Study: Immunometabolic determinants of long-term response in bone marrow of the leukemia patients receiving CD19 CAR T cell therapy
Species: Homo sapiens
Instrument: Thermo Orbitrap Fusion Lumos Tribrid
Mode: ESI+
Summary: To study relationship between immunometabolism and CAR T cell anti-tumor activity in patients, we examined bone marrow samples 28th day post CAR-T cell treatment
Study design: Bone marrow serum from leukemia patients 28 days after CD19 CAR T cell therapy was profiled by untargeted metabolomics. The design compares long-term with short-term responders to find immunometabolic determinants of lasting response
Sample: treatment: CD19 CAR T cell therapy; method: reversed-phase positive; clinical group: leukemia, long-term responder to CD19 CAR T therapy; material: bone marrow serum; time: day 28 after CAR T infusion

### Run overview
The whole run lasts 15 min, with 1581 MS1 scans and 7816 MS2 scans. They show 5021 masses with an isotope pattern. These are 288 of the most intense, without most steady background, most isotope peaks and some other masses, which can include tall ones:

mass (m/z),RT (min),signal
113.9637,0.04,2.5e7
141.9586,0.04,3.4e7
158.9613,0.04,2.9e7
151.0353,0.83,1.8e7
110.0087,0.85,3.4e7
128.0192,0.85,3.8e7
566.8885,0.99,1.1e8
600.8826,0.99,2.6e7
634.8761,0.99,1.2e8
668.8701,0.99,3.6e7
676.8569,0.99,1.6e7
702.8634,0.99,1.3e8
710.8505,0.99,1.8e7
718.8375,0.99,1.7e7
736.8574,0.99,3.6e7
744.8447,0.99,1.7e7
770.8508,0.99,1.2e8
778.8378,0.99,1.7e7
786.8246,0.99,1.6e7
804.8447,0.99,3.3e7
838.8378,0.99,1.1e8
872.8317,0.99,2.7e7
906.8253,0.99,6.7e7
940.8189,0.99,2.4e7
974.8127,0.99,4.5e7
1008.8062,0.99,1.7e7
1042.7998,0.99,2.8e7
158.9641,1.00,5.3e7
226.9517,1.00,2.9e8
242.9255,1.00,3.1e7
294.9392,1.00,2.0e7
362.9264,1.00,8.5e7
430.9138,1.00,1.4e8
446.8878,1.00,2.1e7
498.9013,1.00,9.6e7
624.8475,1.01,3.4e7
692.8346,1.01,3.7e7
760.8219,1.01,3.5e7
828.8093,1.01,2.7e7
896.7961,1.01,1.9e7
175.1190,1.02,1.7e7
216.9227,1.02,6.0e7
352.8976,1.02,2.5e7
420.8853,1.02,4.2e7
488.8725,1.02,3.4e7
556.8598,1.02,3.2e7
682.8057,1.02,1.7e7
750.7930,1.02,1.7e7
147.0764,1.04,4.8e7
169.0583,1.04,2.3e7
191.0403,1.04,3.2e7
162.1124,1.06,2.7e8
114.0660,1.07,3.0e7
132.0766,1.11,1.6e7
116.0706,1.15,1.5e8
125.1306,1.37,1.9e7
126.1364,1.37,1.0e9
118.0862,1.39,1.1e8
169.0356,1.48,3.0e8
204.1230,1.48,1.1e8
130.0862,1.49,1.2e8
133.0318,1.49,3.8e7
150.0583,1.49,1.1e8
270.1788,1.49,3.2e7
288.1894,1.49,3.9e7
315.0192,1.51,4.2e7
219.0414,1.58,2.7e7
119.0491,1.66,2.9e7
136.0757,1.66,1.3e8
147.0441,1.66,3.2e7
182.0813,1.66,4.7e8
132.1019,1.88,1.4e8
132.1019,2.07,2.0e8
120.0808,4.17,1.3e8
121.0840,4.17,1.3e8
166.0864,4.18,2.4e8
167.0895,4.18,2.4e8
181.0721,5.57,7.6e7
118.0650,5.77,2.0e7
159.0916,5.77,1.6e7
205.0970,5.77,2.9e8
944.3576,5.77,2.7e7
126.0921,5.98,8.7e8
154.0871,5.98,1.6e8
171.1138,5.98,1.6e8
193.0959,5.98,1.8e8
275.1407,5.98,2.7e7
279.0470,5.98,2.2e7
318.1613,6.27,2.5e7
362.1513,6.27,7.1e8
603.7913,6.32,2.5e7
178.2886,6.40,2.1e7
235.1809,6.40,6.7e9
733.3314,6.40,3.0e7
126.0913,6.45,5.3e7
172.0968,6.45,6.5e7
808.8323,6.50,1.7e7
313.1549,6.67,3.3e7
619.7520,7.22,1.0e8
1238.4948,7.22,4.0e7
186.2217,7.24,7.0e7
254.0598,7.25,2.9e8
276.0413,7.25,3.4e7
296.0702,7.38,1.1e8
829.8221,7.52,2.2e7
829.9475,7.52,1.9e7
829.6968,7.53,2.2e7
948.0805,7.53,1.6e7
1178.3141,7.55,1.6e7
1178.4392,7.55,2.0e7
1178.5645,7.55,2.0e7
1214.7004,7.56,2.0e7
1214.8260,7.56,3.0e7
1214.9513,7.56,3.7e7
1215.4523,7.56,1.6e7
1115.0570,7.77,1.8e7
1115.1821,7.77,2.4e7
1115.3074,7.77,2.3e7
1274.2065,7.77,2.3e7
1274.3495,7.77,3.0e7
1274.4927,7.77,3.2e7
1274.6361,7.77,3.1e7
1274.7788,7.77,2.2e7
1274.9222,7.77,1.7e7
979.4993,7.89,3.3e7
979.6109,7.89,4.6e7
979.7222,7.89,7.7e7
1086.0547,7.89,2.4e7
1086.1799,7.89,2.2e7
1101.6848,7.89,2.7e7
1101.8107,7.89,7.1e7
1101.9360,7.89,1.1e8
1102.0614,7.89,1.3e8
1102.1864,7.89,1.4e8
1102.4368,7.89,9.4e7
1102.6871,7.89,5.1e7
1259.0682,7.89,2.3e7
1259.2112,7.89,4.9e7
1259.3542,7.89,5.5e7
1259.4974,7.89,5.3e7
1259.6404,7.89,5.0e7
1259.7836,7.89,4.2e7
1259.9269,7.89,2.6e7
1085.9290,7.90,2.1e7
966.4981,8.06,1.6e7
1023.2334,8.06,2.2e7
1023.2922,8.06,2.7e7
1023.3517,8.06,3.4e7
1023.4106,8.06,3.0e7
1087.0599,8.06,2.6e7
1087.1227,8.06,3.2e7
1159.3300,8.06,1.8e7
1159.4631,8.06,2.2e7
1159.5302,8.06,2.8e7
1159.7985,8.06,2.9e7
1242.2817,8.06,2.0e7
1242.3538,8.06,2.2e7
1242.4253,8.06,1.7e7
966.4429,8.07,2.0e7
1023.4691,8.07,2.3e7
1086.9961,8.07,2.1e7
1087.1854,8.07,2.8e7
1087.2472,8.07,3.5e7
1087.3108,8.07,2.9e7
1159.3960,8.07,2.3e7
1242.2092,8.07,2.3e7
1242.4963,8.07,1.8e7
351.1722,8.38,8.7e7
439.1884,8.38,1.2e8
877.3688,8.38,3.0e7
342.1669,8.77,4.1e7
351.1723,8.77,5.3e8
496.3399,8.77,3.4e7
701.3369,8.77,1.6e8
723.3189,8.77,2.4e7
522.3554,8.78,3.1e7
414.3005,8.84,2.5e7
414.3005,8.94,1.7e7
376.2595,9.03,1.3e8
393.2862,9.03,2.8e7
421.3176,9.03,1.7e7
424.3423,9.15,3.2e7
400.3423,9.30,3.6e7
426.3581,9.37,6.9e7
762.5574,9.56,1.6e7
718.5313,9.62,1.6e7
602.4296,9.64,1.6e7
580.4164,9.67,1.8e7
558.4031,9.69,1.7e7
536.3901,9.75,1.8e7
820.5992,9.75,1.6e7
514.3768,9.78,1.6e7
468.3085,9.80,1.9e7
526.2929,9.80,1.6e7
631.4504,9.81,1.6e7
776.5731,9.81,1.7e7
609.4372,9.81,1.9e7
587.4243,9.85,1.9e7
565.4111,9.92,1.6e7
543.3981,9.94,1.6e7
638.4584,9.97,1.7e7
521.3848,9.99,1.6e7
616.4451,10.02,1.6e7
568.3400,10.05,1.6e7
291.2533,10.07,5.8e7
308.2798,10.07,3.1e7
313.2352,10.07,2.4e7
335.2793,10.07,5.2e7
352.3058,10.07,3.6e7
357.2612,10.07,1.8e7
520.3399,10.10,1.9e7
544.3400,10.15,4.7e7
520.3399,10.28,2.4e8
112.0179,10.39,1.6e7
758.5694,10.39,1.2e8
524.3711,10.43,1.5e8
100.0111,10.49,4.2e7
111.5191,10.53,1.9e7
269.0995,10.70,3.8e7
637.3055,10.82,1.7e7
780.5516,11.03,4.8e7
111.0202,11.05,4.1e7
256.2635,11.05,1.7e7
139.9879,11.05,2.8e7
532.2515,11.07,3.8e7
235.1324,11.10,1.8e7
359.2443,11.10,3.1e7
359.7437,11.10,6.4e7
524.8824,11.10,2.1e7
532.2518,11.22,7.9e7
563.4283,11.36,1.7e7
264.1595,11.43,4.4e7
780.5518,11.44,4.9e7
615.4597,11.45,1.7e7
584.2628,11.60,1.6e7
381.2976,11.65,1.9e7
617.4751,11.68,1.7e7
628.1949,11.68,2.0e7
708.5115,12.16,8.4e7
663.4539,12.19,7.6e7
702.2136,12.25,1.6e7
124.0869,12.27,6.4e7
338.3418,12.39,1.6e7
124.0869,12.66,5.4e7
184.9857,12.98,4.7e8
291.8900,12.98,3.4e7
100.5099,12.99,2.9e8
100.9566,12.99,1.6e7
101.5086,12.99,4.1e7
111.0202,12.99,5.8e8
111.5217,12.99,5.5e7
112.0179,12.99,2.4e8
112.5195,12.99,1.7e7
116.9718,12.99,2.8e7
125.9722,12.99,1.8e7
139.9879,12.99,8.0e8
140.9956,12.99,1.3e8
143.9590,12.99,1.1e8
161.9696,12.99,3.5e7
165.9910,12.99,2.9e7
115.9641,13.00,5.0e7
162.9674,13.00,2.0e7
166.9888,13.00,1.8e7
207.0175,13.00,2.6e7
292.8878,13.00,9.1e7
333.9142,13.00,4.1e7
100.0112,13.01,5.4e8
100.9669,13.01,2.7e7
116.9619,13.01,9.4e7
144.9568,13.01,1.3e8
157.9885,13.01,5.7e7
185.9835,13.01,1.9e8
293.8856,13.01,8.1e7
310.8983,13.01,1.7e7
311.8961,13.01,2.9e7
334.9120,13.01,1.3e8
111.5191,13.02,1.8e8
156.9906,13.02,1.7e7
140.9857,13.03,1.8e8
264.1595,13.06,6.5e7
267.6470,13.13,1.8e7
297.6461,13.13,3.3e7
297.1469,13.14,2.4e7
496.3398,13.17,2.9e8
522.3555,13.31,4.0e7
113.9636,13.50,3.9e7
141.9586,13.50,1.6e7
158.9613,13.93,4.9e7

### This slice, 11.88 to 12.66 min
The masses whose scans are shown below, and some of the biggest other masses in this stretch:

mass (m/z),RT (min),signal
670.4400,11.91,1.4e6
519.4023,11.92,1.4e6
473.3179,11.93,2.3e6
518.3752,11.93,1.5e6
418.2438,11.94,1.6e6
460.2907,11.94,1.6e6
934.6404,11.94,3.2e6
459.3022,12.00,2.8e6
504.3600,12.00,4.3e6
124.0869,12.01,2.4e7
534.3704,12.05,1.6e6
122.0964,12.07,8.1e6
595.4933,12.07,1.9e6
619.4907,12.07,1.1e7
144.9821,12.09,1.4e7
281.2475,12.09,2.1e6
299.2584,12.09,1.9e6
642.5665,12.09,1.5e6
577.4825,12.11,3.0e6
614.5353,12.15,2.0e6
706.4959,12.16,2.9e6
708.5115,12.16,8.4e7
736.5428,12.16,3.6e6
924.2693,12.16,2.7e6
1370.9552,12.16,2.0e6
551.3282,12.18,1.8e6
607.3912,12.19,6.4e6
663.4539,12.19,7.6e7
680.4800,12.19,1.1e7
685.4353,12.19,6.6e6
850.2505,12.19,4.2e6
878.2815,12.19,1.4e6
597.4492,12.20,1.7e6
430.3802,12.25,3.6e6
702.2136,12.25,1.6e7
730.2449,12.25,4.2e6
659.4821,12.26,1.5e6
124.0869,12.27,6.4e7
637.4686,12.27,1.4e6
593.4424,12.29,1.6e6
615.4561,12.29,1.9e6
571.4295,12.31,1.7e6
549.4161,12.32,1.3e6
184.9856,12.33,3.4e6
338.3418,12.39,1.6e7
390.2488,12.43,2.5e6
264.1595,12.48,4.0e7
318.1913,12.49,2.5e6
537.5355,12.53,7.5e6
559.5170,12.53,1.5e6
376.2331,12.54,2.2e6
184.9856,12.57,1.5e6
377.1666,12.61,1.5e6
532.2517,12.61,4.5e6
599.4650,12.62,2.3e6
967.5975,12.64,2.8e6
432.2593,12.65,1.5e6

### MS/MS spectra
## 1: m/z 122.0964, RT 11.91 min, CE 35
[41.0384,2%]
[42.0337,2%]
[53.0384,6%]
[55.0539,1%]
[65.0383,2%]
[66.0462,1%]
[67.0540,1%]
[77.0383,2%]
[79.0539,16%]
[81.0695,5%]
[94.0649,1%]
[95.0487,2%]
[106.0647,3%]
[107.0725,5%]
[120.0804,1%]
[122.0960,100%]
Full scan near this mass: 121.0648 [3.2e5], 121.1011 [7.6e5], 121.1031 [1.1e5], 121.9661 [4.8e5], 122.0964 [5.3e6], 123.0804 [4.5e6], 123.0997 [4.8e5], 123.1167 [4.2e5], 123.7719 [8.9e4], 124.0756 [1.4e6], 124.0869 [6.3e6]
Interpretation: Composition C8H12N+; not identified further. Estimated probability 1.00. Class: Pyridines and derivatives.
Annotated peaks:
41.0384 C3H5+ (C5H7N lost)
42.0337 C2H4N+ (C6H8 lost)
53.0384 C4H5+ (C4H7N lost)
65.0383 C5H5+ (C3H7N lost)
77.0383 C6H5+ (C2H7N lost)
79.0539 C6H7+ (C2H5N lost)
81.0695 C6H9+ (C2H3N lost)
94.0649 C6H8N+ (C2H4 lost)
106.0647 C7H8N+ (CH4 lost)
107.0725 C7H9N+•
122.0960 precursor

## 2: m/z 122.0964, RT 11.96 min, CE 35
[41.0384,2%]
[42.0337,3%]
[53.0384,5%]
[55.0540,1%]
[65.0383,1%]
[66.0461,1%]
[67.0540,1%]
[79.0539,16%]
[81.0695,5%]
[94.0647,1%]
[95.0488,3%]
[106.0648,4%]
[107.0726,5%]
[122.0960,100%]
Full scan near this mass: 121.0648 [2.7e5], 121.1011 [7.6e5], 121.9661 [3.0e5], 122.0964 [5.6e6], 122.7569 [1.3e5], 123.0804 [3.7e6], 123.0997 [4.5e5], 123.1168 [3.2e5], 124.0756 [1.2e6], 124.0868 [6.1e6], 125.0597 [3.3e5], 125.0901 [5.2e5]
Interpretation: Likely formula C8H11N ([M+H]+, ion C8H12N+). Estimated probability 0.96. Class: Pyridines and derivatives.
Annotated peaks:
41.0384 C3H5+ (C5H7N lost)
42.0337 C2H4N+ (C6H8 lost)
53.0384 C4H5+ (C4H7N lost)
65.0383 C5H5+ (C3H7N lost)
79.0539 C6H7+ (C2H5N lost)
81.0695 C6H9+ (C2H3N lost)
94.0647 C6H8N+ (C2H4 lost)
106.0648 C7H8N+ (CH4 lost)
107.0726 C7H9N+•
122.0960 precursor
Structure candidates for C8H11N [M+H]+, most likely first:
2,4,6-Trimethylpyridine, Cc1cc(C)nc(C)c1: 0.48
2,3,6-trimethylpyridine, Cc1ccc(C)c(C)n1: 0.06
other: 0.46

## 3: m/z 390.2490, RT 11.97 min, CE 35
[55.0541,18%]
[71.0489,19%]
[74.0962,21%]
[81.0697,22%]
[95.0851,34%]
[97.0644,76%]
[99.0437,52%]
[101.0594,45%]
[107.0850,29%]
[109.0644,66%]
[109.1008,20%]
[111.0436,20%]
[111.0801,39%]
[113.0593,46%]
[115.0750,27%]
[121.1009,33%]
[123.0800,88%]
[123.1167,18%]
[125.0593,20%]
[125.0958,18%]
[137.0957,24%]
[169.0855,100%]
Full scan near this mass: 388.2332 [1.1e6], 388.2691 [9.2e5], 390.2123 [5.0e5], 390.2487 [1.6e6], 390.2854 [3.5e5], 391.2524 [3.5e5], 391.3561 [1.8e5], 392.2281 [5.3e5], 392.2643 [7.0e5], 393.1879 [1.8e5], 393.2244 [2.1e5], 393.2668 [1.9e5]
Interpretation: Tentative composition C19H36NO7+. Estimated probability 0.80.
Annotated peaks:
55.0541 C4H7+
71.0489 C4H7O+
81.0697 C6H9+
95.0851 C7H11+
97.0644 C6H9O+
99.0437 C5H7O2+
101.0594 C5H9O2+
107.0850 C8H11+
109.0644 C7H9O+
109.1008 C8H13+
111.0436 C6H7O2+
111.0801 C7H11O+
113.0593 C6H9O2+
115.0750 C6H11O2+
121.1009 C9H13+
123.0800 C8H11O+
123.1167 C9H15+
125.0593 C7H9O2+
125.0958 C8H13O+
137.0957 C9H13O+
169.0855 C9H13O3+

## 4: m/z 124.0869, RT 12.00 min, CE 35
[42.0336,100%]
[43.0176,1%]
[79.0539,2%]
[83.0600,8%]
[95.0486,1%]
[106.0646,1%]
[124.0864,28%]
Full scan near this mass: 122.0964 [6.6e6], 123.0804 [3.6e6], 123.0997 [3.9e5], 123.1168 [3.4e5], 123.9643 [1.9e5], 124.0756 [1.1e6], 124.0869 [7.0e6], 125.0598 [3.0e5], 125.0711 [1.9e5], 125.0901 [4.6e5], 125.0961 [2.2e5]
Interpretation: Composition C6H10N3+; not identified further. Estimated probability 0.98.
Annotated peaks:
42.0336 C2H4N+ (C4H6N2 lost)
83.0600 C4H7N2+ (C2H3N lost)
124.0864 precursor

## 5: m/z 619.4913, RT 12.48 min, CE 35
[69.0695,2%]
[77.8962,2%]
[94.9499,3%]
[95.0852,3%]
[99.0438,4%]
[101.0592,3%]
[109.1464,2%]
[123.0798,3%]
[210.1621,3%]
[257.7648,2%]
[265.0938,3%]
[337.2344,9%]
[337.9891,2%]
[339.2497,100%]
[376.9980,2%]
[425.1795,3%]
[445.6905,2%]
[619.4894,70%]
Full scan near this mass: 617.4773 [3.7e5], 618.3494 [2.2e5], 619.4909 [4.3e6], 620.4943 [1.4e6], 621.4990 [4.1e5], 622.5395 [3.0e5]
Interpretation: Tentative composition C36H68NaO6+. Estimated probability 0.85.
Annotated peaks:
337.2344 C18H34NaO4+
339.2497 C18H36NaO4+
619.4894 precursor

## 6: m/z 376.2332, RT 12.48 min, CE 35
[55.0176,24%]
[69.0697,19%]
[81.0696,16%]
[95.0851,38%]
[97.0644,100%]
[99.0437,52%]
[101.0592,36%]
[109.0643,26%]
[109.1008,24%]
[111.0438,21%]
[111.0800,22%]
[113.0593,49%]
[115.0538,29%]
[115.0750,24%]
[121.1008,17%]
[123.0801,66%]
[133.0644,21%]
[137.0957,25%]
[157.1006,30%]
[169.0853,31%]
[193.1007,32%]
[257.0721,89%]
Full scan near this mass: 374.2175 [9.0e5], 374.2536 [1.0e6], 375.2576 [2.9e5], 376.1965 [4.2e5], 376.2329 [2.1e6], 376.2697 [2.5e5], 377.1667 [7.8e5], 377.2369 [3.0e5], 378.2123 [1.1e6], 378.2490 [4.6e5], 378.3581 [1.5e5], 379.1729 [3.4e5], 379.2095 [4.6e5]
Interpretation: Likely formula C18H30O7 ([M+NH4]+, ion C18H34NO7+). Estimated probability 0.76.
Annotated peaks:
55.0176 C3H3O+
69.0697 C5H9+
81.0696 C6H9+
95.0851 C7H11+
97.0644 C6H9O+
99.0437 C5H7O2+
101.0592 C5H9O2+
109.0643 C7H9O+
109.1008 C8H13+
111.0438 C6H7O2+
111.0800 C7H11O+
113.0593 C6H9O2+
115.0538 C9H7+
115.0750 C6H11O2+
121.1008 C9H13+
123.0801 C8H11O+
133.0644 C9H9O+
137.0957 C9H13O+
157.1006 C12H13+
169.0853 C9H13O3+
193.1007 C15H13+

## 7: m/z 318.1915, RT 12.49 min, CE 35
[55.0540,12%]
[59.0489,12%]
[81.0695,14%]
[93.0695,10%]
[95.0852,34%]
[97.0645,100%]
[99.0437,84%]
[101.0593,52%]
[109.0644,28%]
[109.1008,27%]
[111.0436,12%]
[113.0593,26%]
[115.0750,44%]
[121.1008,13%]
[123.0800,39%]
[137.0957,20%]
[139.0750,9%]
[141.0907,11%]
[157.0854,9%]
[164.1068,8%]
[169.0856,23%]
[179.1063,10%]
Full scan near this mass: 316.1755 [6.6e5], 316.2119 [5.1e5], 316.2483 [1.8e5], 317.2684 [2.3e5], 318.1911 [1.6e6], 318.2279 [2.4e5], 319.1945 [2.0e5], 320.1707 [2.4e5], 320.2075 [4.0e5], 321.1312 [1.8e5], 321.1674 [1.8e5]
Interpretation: Likely formula C15H24O6 ([M+NH4]+, ion C15H28NO6+). Estimated probability 0.87.
Annotated peaks:
55.0540 C4H7+
59.0489 C3H7O+
81.0695 C6H9+
93.0695 C7H9+
95.0852 C7H11+
97.0645 C6H9O+
99.0437 C5H7O2+
101.0593 C5H9O2+
109.0644 C7H9O+
109.1008 C8H13+
111.0436 C6H7O2+
113.0593 C6H9O2+
115.0750 C6H11O2+
121.1008 C9H13+
123.0800 C8H11O+
137.0957 C9H13O+
139.0750 C8H11O2+
141.0907 C8H13O2+
157.0854 C8H13O3+
164.1068 C10H14NO+
169.0856 C9H13O3+
Structure candidates for C15H24O6 [M+NH4]+, most likely first:
CC=COC1C(C2COC(C)(C)O2)OC2OC(C)(C)OC21: 0.11
other: 0.89

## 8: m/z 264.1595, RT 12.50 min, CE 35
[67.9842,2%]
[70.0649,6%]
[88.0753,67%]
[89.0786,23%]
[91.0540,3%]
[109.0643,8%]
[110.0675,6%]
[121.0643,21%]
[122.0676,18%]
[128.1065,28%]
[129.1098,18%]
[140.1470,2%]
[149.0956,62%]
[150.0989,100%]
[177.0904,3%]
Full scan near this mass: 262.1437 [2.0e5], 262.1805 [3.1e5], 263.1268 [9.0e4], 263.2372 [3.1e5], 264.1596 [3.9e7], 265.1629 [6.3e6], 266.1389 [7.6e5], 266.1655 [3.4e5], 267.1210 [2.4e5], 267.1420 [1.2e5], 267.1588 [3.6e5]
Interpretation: Likely formula C15H21NO3 ([M+H]+, ion C15H22NO3+). Estimated probability 0.96.
Annotated peaks:
70.0649 C4H8N+
88.0753 C4H10NO+
109.0643 C7H9O+
121.0643 C8H9O+
128.1065 C7H14NO+
149.0956 C10H13O+
Structure candidates for C15H21NO3 [M+H]+, most likely first:
1-(4-methoxyphenyl)-2-methyl-2-morpholin-4-ylpropan-1-one, COc1ccc(C(=O)C(C)(C)N2CCOCC2)cc1: 0.27
1-(3-methoxyphenyl)-2-methyl-2-morpholin-4-ylpropan-1-one, COc1cccc(C(=O)C(C)(C)N2CCOCC2)c1: 0.05
2-(4-methoxyphenyl)-2-methyl-1-morpholin-4-ylpropan-1-one, COc1ccc(C(C)(C)C(=O)N2CCOCC2)cc1: 0.04
other: 0.64

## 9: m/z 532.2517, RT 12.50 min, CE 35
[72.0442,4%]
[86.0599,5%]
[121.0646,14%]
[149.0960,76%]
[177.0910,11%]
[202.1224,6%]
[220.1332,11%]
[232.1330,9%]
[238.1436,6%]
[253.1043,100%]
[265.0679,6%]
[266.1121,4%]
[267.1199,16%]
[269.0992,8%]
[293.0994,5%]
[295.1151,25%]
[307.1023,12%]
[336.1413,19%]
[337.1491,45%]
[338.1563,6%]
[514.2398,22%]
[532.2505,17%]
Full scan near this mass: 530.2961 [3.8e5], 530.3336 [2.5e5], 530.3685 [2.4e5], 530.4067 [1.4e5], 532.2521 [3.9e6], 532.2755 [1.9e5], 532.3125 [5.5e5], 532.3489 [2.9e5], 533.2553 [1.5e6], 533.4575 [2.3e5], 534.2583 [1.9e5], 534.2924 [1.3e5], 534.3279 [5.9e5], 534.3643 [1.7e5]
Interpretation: Neutral losses: H2O to 514.2398. Tentative formulas, best first: C26H39NNaO9+ 0.86. The first would be C26H39NO9 as [M+Na]+. Under C26H39NNaO9+: assigned product ions: 514.2398 C26H37NNaO8+, 338.1563 C15H25NNaO6+, 337.1491 C14H25O9+, 336.1413 C15H23NNaO6+, 307.1023 C12H19O9+, 295.1151 C13H20NaO6+, 293.0994 C13H18NaO6+, 269.0992 C11H18NaO6+, 267.1199 C12H20NaO5+, 265.0679 C11H14NaO6+, 253.1043 C11H18NaO5+, 238.1436 C13H20NO3+, 232.1330 C14H18NO2+, 220.1332 C13H18NO2+, 202.1224 C13H16NO+, 177.0910 C11H13O2+, 149.0960 C10H13O+, 121.0646 C8H9O+, 86.0599 C4H8NO+, 72.0442 C3H6NO+.

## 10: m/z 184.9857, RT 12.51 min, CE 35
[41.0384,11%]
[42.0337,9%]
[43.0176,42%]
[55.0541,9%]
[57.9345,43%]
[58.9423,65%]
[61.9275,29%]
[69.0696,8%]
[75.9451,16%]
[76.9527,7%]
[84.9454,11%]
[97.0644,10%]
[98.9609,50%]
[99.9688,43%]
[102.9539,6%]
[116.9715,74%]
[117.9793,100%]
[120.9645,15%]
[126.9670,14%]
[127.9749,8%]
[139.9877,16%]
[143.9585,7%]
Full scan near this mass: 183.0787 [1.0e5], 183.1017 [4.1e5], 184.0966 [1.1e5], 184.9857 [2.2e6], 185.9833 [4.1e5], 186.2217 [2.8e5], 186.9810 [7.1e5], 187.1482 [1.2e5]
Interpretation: Likely inorganic or metal-containing ion. Estimated probability 0.80.

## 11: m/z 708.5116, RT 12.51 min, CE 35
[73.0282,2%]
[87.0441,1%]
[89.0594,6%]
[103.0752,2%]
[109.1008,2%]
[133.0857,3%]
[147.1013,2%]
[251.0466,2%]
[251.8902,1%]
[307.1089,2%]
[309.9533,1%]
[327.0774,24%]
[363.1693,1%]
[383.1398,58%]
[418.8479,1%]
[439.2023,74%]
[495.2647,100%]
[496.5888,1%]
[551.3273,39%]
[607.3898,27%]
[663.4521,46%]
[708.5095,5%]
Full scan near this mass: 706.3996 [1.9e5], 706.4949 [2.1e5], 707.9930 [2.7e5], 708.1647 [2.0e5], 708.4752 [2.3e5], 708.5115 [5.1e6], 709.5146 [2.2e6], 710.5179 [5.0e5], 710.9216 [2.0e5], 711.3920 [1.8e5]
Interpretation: Neutral losses: C2H7N to 663.4521. Tentative formulas, best first: C44H71NO4P+ 0.23.

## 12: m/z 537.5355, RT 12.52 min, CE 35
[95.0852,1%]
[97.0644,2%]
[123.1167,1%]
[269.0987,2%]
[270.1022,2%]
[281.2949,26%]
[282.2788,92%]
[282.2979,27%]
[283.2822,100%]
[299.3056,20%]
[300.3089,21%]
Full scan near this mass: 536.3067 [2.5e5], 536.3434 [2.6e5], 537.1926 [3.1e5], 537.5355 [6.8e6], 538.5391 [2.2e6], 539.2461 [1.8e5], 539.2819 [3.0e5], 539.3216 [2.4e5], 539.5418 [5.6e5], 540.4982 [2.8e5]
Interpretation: Composition C34H69N2O2+; not identified further. Some main peaks are unassigned, so the spectrum may be mixed.

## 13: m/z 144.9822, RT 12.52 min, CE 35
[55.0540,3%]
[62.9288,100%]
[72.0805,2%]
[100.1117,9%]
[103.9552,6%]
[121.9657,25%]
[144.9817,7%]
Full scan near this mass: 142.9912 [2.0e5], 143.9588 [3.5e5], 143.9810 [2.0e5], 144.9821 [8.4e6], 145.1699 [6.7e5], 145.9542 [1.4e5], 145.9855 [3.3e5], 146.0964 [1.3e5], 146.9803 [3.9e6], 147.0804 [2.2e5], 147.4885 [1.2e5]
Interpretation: Likely inorganic or metal-containing ion. Estimated probability 0.80.

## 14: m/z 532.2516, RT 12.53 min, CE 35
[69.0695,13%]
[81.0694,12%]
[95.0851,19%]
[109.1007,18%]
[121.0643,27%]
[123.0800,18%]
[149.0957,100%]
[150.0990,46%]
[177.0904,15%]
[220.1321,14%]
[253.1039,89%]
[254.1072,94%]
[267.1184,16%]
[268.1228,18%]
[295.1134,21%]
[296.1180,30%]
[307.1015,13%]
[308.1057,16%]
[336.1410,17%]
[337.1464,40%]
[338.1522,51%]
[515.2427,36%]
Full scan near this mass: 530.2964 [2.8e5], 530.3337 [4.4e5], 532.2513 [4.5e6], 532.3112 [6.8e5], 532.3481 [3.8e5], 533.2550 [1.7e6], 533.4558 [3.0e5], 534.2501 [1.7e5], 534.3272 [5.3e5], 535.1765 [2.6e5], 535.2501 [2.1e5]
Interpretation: Not annotated.

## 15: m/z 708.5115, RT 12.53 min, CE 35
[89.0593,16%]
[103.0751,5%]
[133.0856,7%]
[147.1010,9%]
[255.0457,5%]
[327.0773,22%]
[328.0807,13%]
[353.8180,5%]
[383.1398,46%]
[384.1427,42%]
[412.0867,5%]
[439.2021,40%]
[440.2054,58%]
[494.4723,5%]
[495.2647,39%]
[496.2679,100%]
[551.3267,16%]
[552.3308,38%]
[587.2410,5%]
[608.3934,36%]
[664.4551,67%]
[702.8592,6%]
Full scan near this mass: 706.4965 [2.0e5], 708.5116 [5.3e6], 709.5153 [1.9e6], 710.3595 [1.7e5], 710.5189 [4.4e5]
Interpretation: Unknown.

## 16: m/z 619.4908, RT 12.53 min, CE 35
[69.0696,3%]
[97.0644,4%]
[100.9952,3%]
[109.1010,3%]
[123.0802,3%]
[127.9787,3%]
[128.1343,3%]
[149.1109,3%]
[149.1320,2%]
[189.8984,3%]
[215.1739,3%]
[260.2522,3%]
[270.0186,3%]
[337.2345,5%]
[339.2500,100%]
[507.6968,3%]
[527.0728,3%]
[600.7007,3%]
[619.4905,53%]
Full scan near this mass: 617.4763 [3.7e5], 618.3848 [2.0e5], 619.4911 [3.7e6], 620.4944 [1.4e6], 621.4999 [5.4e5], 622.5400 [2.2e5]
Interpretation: Tentative composition C36H68NaO6+. Estimated probability 0.57.
Annotated peaks:
337.2345 C18H34NaO4+
339.2500 C18H36NaO4+
619.4905 precursor

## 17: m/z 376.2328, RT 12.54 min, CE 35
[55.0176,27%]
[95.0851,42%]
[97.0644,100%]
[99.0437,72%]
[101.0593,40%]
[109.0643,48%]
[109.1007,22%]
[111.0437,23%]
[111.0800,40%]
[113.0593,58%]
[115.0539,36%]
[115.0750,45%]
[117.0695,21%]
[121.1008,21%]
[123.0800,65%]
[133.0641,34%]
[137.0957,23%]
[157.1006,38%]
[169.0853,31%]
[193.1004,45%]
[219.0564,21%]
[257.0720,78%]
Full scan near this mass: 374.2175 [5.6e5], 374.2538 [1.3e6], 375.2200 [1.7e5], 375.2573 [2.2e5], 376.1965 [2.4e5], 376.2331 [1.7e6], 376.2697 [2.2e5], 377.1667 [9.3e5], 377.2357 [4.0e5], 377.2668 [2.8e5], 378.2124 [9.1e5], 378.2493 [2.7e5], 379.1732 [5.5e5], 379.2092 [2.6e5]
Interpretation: Likely formula C18H30O7 ([M+NH4]+, ion C18H34NO7+). Estimated probability 0.76.
Annotated peaks:
55.0176 C3H3O+
95.0851 C7H11+
97.0644 C6H9O+
99.0437 C5H7O2+
101.0593 C5H9O2+
109.0643 C7H9O+
109.1007 C8H13+
111.0437 C6H7O2+
111.0800 C7H11O+
113.0593 C6H9O2+
115.0539 C9H7+
115.0750 C6H11O2+
117.0695 C9H9+
121.1008 C9H13+
123.0800 C8H11O+
133.0641 C9H9O+
137.0957 C9H13O+
157.1006 C12H13+
169.0853 C9H13O3+
193.1004 C15H13+

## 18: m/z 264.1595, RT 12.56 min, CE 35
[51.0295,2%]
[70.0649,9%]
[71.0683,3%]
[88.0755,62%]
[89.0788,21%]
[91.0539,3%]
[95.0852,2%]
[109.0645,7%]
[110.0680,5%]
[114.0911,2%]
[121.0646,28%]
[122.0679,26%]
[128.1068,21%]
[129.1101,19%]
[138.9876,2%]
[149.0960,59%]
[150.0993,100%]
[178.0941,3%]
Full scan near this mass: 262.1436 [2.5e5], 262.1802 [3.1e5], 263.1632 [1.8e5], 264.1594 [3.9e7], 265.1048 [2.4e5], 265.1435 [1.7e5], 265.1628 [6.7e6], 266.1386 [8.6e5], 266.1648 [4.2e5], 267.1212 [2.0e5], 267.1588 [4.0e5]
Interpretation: Likely formula C15H21NO3 ([M+H]+, ion C15H22NO3+). Estimated probability 0.96.
Annotated peaks:
70.0649 C4H8N+
88.0755 C4H10NO+
109.0645 C7H9O+
121.0646 C8H9O+
128.1068 C7H14NO+
149.0960 C10H13O+
Structure candidates for C15H21NO3 [M+H]+, most likely first:
1-(4-methoxyphenyl)-2-methyl-2-morpholin-4-ylpropan-1-one, COc1ccc(C(=O)C(C)(C)N2CCOCC2)cc1: 0.27
1-(3-methoxyphenyl)-2-methyl-2-morpholin-4-ylpropan-1-one, COc1cccc(C(=O)C(C)(C)N2CCOCC2)c1: 0.05
2-(4-methoxyphenyl)-2-methyl-1-morpholin-4-ylpropan-1-one, COc1ccc(C(C)(C)C(=O)N2CCOCC2)cc1: 0.04
other: 0.64

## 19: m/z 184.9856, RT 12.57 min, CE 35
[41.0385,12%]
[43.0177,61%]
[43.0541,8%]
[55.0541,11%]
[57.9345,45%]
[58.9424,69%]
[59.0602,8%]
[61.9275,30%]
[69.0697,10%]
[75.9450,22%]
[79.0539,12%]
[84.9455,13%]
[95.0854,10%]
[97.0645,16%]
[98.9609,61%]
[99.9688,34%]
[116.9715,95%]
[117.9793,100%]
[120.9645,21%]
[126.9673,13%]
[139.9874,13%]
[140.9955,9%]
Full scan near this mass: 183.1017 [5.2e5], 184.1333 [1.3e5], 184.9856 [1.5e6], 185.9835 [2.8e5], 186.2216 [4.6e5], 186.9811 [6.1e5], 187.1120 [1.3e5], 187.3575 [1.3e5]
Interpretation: Likely inorganic or metal-containing ion. Estimated probability 0.80.

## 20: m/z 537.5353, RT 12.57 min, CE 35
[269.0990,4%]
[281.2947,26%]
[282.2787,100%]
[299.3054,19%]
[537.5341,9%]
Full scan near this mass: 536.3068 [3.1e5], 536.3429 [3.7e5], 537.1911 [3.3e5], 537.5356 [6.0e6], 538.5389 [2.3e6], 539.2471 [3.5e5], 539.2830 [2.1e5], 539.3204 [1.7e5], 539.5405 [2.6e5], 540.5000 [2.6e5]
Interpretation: Likely N-[2-(hexadecanoylamino)ethyl]hexadecanamide, CCCCCCCCCCCCCCCC(=O)NCCNC(=O)CCCCCCCCCCCCCCC or a close isomer (C34H68N2O2, [M+H]+). Estimated probability 0.73.
Annotated peaks:
281.2947 C18H37N2+
282.2787 C18H36NO+
299.3054 C18H39N2O+
537.5341 precursor

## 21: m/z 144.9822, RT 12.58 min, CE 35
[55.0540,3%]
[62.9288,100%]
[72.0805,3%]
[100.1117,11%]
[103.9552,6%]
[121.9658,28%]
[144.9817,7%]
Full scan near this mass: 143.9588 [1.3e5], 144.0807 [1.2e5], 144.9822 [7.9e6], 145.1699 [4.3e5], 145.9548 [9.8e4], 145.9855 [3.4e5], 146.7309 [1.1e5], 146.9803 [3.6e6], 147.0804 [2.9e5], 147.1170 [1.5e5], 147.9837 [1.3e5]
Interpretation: Likely inorganic or metal-containing ion. Estimated probability 0.80.

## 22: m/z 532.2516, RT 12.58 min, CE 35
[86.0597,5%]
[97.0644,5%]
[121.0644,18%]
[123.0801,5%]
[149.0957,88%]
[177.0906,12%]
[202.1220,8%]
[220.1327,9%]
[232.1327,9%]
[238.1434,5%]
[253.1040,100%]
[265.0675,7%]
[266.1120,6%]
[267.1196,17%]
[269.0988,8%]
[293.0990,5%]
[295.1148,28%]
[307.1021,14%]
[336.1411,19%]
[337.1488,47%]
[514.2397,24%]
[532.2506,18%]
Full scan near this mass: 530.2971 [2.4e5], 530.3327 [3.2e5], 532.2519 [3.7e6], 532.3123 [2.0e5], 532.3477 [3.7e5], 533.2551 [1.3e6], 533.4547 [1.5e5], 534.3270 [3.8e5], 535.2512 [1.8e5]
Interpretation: Neutral losses: H2O to 514.2397. Tentative formulas, best first: C26H39NNaO9+ 0.81. The first would be C26H39NO9 as [M+Na]+. Under C26H39NNaO9+: assigned ions: 514.2397 C26H37NNaO8+, 337.1488 C14H25O9+, 336.1411 C15H23NNaO6+, 307.1021 C12H19O9+, 295.1148 C13H20NaO6+, 293.0990 C13H18NaO6+, 269.0988 C11H18NaO6+, 267.1196 C12H20NaO5+, 265.0675 C11H14NaO6+, 253.1040 C11H18NaO5+, 238.1434 C13H20NO3+, 232.1327 C14H18NO2+, 220.1327 C13H18NO2+, 202.1220 C13H16NO+, 177.0906 C11H13O2+, 149.0957 C10H13O+, 123.0801 C8H11O+, 121.0644 C8H9O+, 97.0644 C6H9O+, 86.0597 C4H8NO+.

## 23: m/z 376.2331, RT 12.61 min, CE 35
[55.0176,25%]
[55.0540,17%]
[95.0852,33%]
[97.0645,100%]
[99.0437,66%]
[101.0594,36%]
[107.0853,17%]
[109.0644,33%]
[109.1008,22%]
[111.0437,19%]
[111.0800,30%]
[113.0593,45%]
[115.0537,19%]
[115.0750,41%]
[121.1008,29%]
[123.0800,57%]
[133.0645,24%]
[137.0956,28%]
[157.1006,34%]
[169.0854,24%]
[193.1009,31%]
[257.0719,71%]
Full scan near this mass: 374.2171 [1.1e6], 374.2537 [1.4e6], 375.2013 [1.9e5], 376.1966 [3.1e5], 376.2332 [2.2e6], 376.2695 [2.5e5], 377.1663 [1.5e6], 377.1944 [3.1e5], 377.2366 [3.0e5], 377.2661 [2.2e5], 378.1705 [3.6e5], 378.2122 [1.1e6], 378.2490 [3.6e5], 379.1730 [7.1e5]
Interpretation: Likely formula C18H30O7 ([M+NH4]+, ion C18H34NO7+). Estimated probability 0.76.
Annotated peaks:
55.0176 C3H3O+
55.0540 C4H7+
95.0852 C7H11+
97.0645 C6H9O+
99.0437 C5H7O2+
101.0594 C5H9O2+
107.0853 C8H11+
109.0644 C7H9O+
109.1008 C8H13+
111.0437 C6H7O2+
111.0800 C7H11O+
113.0593 C6H9O2+
115.0537 C9H7+
115.0750 C6H11O2+
121.1008 C9H13+
123.0800 C8H11O+
133.0645 C9H9O+
137.0956 C9H13O+
157.1006 C12H13+
169.0854 C9H13O3+
193.1009 C15H13+

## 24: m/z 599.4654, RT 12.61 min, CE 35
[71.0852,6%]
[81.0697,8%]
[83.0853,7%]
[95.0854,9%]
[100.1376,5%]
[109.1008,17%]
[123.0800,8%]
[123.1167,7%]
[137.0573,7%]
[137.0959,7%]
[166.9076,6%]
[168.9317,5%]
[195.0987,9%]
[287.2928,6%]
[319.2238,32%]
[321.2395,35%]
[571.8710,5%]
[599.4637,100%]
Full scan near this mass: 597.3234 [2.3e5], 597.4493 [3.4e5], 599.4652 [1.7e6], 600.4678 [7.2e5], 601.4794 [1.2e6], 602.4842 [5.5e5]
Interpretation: Tentative formulas, best first: C36H64NaO5+ 0.24.

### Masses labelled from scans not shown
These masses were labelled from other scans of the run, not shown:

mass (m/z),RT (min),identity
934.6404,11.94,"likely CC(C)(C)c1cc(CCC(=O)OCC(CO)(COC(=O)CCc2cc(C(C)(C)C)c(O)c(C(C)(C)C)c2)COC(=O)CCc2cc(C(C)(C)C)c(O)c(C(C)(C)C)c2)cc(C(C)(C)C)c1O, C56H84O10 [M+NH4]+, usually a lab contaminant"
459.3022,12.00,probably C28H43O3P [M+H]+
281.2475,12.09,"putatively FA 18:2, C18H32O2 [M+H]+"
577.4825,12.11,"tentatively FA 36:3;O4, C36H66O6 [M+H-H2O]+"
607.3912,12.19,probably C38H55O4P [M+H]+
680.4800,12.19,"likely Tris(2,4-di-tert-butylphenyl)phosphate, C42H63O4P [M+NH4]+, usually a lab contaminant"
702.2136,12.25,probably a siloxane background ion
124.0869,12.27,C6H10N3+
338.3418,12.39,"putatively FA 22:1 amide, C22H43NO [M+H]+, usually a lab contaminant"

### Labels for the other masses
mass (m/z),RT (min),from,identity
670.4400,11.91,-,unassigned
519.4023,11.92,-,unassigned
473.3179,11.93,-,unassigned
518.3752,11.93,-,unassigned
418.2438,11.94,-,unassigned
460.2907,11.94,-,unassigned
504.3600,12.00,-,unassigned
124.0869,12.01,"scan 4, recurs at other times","C6H10N3+ (perhaps background, or a peak's tail)"
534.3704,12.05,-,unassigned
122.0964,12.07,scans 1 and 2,probably C8H11N [M+H]+
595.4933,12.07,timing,probably [M+H]+ of the molecule that gives 577.4825 (tentatively FA 36:3;O4)
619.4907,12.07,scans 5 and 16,tentatively C36H68NaO6+
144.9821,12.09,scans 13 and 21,probably an inorganic or metal-containing ion
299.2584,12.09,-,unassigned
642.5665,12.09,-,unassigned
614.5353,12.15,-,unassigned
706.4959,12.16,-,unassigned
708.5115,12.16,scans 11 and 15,unassigned
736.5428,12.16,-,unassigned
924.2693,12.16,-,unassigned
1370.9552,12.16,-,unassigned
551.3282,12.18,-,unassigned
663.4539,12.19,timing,"probably [M+H]+ of the molecule that gives 680.4800 (likely Tris(2,4-di-tert-butylphenyl)phosphate), usually a lab contaminant"
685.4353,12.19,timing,"probably [M+Na]+ of the molecule that gives 680.4800 (likely Tris(2,4-di-tert-butylphenyl)phosphate), usually a lab contaminant"
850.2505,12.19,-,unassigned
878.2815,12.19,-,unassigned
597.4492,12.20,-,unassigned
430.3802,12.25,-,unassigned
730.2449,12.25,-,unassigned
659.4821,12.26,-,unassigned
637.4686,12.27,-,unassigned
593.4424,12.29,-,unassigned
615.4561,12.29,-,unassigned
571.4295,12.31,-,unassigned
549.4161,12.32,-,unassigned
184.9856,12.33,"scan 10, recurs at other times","probably an inorganic or metal-containing ion (perhaps background, or a peak's tail)"
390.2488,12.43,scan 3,tentatively C19H36NO7+
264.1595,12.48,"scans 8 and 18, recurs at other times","probably C15H21NO3 [M+H]+ (perhaps background, or a peak's tail)"
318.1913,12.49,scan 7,probably C15H24O6 [M+NH4]+
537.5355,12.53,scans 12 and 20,"likely N-[2-(hexadecanoylamino)ethyl]hexadecanamide or an isomer, C34H68N2O2 [M+H]+, usually a lab contaminant"
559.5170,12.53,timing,"probably [M+Na]+ of the molecule that gives 537.5355 (likely N-[2-(hexadecanoylamino)ethyl]hexadecanamide or an isomer), usually a lab contaminant"
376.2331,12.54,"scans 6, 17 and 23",probably C18H30O7 [M+NH4]+
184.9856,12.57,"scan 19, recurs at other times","probably an inorganic or metal-containing ion (perhaps background, or a peak's tail)"
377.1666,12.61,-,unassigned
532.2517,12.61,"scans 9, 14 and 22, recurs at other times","unassigned (perhaps background, or a peak's tail)"
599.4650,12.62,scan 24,unassigned
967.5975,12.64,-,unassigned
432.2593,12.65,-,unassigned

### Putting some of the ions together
- At 12.11 min, 2 masses probably come from one molecule, tentatively FA 36:3;O4 (C36H66O6): 577.4825 [M+H-H2O]+ and 595.4933 [M+H]+.
- At 12.19 min, 3 masses probably come from one molecule, likely Tris(2,4-di-tert-butylphenyl)phosphate (C42H63O4P), usually a lab contaminant: 680.4800 [M+NH4]+, 663.4539 [M+H]+ and 685.4353 [M+Na]+.
- At 12.53 min, 2 masses probably come from one molecule, likely N-[2-(hexadecanoylamino)ethyl]hexadecanamide or an isomer (C34H68N2O2), usually a lab contaminant: 537.5355 [M+H]+ and 559.5170 [M+Na]+.